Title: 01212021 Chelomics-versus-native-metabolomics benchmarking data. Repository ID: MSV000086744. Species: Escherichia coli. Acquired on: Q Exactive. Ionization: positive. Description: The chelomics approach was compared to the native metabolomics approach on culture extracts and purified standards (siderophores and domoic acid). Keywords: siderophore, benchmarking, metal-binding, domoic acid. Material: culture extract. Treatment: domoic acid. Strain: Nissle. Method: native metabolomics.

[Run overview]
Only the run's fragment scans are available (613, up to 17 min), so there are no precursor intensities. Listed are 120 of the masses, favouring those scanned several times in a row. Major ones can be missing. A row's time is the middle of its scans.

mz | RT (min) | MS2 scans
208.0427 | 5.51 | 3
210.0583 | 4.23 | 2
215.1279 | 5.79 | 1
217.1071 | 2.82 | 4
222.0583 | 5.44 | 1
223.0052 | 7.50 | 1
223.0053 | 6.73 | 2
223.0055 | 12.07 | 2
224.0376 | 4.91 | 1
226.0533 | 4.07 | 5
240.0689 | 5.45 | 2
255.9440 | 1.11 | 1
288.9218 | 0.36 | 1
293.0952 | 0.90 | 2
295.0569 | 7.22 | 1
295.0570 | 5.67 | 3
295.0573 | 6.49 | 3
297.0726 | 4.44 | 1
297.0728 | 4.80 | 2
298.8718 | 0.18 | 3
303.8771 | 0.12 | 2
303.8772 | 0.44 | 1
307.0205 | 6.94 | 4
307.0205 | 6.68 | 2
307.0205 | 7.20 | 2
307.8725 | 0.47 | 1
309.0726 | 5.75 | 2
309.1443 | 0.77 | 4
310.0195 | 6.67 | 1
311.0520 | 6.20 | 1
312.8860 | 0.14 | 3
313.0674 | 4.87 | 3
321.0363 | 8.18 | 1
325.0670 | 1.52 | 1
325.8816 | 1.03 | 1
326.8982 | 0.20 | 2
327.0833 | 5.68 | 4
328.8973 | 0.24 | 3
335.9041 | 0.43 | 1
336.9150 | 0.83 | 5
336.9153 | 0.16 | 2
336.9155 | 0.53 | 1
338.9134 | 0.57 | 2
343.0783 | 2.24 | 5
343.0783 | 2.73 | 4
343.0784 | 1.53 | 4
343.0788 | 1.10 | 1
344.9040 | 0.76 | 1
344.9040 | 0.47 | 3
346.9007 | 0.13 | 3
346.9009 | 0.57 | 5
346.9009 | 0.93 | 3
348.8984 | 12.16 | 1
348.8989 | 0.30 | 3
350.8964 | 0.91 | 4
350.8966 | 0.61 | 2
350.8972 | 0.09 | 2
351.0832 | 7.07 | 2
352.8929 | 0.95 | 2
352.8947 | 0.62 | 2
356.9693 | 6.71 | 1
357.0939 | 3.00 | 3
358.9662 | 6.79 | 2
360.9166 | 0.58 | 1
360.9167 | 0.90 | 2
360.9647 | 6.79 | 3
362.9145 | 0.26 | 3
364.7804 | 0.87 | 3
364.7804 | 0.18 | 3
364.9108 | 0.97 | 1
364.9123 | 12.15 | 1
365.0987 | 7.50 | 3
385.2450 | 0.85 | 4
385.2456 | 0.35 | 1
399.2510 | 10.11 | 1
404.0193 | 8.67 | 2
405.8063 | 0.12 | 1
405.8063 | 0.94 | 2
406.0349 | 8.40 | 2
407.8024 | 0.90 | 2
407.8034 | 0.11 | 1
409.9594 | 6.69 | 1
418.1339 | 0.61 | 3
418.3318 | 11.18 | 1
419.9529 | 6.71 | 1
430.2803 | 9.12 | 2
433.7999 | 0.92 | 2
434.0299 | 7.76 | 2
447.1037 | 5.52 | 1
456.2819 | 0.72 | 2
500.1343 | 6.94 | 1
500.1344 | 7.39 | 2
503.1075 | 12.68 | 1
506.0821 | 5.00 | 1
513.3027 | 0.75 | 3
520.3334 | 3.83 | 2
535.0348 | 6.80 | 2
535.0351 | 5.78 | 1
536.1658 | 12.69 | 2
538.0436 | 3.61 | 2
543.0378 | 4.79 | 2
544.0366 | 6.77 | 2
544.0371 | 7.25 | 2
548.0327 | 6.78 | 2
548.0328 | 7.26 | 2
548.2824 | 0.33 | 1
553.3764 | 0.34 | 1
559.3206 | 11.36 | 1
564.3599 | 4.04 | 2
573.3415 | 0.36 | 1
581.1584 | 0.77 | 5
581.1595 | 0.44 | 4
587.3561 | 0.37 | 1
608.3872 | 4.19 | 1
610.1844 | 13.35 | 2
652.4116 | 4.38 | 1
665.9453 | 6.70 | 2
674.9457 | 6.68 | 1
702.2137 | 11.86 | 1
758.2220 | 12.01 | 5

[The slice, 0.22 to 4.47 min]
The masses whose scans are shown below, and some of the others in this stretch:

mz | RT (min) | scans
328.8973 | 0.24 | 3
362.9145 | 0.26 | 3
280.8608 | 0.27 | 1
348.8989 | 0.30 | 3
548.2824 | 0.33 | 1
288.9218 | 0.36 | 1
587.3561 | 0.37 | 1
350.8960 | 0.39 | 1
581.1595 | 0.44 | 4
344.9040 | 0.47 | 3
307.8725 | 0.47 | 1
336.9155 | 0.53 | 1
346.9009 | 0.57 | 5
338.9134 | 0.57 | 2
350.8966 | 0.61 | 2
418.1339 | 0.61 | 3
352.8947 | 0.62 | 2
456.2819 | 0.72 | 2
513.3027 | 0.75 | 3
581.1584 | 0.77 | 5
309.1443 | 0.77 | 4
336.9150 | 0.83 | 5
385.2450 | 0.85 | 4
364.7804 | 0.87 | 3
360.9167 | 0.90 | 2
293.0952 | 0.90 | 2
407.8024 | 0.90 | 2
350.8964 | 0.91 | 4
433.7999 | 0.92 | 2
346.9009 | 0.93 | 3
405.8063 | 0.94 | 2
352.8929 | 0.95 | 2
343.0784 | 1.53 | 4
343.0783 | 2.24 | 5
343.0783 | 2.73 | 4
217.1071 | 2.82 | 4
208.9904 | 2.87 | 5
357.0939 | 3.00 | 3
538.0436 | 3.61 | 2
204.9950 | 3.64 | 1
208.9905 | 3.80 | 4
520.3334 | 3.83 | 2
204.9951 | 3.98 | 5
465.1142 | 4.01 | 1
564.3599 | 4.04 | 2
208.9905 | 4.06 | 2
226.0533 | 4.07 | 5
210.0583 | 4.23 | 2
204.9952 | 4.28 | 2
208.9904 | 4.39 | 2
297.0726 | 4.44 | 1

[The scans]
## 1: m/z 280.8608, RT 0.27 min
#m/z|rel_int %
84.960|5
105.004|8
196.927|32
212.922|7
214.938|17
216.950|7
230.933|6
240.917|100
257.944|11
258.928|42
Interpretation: Reads as inorganic or metal-containing ion.

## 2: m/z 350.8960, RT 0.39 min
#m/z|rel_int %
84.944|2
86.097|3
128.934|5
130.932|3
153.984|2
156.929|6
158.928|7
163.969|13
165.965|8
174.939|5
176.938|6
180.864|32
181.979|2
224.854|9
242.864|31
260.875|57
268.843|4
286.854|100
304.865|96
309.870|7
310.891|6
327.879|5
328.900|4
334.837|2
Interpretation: Reads as inorganic or metal-containing ion.

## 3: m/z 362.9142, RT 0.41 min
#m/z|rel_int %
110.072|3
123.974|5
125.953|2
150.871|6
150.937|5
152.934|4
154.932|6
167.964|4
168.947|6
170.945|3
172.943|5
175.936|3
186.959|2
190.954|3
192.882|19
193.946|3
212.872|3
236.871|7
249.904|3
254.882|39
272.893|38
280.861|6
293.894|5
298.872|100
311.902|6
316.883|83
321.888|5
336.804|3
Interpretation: Reads as inorganic or metal-containing ion.

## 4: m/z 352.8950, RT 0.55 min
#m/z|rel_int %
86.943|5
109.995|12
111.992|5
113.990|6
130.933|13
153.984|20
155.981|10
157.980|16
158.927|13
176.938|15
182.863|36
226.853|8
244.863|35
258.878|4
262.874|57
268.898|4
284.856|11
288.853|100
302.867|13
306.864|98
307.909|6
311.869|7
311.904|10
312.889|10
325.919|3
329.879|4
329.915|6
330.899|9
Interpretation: Reads as inorganic or metal-containing ion.

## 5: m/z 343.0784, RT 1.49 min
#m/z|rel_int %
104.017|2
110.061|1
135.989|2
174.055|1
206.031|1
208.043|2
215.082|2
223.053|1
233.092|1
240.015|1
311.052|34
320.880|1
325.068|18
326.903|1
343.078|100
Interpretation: Likely formula C14H18N2O4S2 ([M+H]+, ion C14H19N2O4S2+).
Peak assignments: 104.017 C3H6NOS+ | 135.989 C3H6NOS2+ | 208.043 C10H10NO2S+ (C4H9NO2S lost) | 215.082 C12H11N2O2+ | 233.092 C12H13N2O3+ (C2H6OS2 lost) | 240.015 C10H10NO2S2+ (C4H9NO2 lost) | 311.052 C13H15N2O3S2+ (CH4O lost) | 325.068 C14H17N2O3S2+ (H2O lost) | 343.078 precursor

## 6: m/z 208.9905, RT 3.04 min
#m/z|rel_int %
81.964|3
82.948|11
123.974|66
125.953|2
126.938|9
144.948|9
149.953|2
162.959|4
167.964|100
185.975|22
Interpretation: Reads as inorganic or metal-containing ion.

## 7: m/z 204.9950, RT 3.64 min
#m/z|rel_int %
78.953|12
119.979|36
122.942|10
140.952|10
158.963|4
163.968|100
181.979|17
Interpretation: Reads as inorganic or metal-containing ion.

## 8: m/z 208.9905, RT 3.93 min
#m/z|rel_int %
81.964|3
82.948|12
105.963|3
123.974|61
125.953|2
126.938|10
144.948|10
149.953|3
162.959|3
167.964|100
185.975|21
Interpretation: Reads as inorganic or metal-containing ion.

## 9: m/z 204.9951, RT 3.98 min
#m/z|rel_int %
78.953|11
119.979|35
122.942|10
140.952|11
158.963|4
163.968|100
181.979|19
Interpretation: Reads as inorganic or metal-containing ion.

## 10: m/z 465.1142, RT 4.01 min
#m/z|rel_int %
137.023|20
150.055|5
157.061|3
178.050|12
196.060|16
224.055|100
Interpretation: Tentatively 2,3-dihydroxy-N-benzoylserine dimer, O=C(NC(COC(=O)C(CO)NC(=O)c1cccc(O)c1O)C(=O)O)c1cccc(O)c1O (C20H20N2O11, [M+H]+).
Ranked candidates for C20H20N2O11 [M+H]+: 2,3-dihydroxy-N-benzoylserine dimer, O=C(NC(COC(=O)C(CO)NC(=O)c1cccc(O)c1O)C(=O)O)c1cccc(O)c1O 58% | none of these 42%
Peak assignments: 137.023 C7H5O3+ | 150.055 C8H8NO2+ | 178.050 C9H8NO3+ | 196.060 C9H10NO4+ | 224.055 C10H10NO5+

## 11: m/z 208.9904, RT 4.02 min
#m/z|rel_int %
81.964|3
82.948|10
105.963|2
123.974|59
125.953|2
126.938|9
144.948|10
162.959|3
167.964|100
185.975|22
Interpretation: Reads as inorganic or metal-containing ion.

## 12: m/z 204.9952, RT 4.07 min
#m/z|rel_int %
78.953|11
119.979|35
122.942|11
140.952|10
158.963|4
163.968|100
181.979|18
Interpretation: Reads as inorganic or metal-containing ion.

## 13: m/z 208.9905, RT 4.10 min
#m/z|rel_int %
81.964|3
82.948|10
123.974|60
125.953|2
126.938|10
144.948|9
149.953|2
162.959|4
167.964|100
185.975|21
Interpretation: Reads as inorganic or metal-containing ion.

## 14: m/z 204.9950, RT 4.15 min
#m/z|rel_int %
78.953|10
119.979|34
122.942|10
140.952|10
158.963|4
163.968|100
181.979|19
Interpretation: Reads as inorganic or metal-containing ion.

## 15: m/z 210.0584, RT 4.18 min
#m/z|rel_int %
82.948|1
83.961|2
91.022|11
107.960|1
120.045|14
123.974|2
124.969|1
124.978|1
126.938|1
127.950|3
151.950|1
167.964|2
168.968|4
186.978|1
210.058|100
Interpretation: Tentatively Aerugine, OCC1CSC(c2ccccc2O)=N1 (C10H11NO2S, [M+H]+).
Ranked candidates for C10H11NO2S [M+H]+: Aerugine, OCC1CSC(c2ccccc2O)=N1 67% | none of these 33%
Peak assignments: 91.022 C3H7OS+ (C7H5NO lost) | 120.045 C7H6NO+ (C3H6OS lost) | 210.058 precursor

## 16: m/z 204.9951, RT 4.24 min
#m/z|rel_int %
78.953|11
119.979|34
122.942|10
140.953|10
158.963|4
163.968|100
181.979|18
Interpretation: Reads as inorganic or metal-containing ion.

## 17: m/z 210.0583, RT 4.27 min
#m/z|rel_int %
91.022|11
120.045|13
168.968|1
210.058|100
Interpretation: [M+H]+ of C10H11NO2S; a weak lead is Aerugine, OCC1CSC(c2ccccc2O)=N1 or something close to it.
Ranked candidates for C10H11NO2S [M+H]+: Aerugine, OCC1CSC(c2ccccc2O)=N1 44% | none of these 56%
Peak assignments: 91.022 C3H7OS+ (C7H5NO lost) | 120.045 C7H6NO+ (C3H6OS lost) | 210.058 precursor

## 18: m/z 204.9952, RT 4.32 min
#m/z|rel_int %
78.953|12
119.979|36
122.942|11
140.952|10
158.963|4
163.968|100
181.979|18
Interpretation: Reads as inorganic or metal-containing ion.

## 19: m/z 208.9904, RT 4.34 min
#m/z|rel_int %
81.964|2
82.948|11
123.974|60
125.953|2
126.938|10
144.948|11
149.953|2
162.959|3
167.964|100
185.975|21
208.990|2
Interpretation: Reads as inorganic or metal-containing ion.

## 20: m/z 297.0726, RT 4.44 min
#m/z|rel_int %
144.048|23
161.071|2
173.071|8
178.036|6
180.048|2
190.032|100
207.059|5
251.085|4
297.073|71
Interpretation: [M+H]+ of C13H16N2O2S2, probably OCC1CSC(C2CSC(c3ccccc3O)=N2)N1.
Ranked candidates for C13H16N2O2S2 [M+H]+: OCC1CSC(C2CSC(c3ccccc3O)=N2)N1 78% | none of these 22%
Peak assignments: 144.048 C6H10NOS+ (C7H7NOS lost) | 173.071 C10H9N2O+ (C3H8OS2 lost) | 178.036 C6H12NOS2+ (C7H5NO lost) | 190.032 C10H8NOS+ (C3H9NOS lost) | 207.059 C10H11N2OS+ (C3H6OS lost) | 297.073 precursor

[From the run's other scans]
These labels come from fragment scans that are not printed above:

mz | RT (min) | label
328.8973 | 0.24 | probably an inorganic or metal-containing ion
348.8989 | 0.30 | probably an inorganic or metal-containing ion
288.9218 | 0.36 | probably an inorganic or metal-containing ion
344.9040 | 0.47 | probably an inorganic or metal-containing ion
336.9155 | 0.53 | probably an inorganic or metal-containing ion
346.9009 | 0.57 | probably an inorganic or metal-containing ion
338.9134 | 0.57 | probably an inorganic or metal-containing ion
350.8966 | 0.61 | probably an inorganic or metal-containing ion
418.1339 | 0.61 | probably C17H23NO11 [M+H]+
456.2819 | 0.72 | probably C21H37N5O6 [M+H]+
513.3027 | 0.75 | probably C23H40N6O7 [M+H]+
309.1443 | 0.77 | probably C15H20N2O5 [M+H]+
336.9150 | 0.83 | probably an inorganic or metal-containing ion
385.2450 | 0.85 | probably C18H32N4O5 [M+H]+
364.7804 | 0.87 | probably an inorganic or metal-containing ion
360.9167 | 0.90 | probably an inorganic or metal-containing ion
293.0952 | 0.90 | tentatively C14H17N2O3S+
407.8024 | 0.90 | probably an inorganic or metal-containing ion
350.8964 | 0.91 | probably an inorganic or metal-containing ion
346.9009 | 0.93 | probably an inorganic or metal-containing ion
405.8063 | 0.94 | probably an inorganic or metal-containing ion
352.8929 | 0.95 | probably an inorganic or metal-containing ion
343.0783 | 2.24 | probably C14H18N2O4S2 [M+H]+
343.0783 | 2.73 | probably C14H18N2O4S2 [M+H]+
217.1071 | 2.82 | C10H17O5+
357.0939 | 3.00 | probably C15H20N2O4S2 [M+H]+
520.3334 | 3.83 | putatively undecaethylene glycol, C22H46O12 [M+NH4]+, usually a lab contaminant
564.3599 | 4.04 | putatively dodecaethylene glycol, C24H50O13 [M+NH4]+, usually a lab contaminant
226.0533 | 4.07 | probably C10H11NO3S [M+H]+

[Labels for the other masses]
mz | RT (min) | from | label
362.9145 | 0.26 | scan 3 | probably an inorganic or metal-containing ion
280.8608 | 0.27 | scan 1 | probably an inorganic or metal-containing ion
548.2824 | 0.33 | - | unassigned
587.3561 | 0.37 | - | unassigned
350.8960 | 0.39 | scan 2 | probably an inorganic or metal-containing ion
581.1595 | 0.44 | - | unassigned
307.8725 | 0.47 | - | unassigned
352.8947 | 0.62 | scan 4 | probably an inorganic or metal-containing ion
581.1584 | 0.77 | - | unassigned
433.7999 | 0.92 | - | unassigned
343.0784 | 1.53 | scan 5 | probably C14H18N2O4S2 [M+H]+
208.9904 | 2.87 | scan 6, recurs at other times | probably an inorganic or metal-containing ion (perhaps background, or a peak's tail)
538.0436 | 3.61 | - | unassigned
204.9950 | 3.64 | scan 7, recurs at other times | probably an inorganic or metal-containing ion (perhaps background, or a peak's tail)
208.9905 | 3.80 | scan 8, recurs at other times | probably an inorganic or metal-containing ion (perhaps background, or a peak's tail)
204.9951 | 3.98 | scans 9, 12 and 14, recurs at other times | probably an inorganic or metal-containing ion (perhaps background, or a peak's tail)
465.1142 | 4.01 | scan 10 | tentatively 2,3-dihydroxy-N-benzoylserine dimer, C20H20N2O11 [M+H]+
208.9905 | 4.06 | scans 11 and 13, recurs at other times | probably an inorganic or metal-containing ion (perhaps background, or a peak's tail)
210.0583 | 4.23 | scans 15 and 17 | tentatively Aerugine, C10H11NO2S [M+H]+
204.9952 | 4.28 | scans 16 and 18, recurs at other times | probably an inorganic or metal-containing ion (perhaps background, or a peak's tail)
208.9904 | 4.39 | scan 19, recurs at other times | probably an inorganic or metal-containing ion (perhaps background, or a peak's tail)
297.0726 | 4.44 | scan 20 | likely OCC1CSC(C2CSC(c3ccccc3O)=N2)N1, C13H16N2O2S2 [M+H]+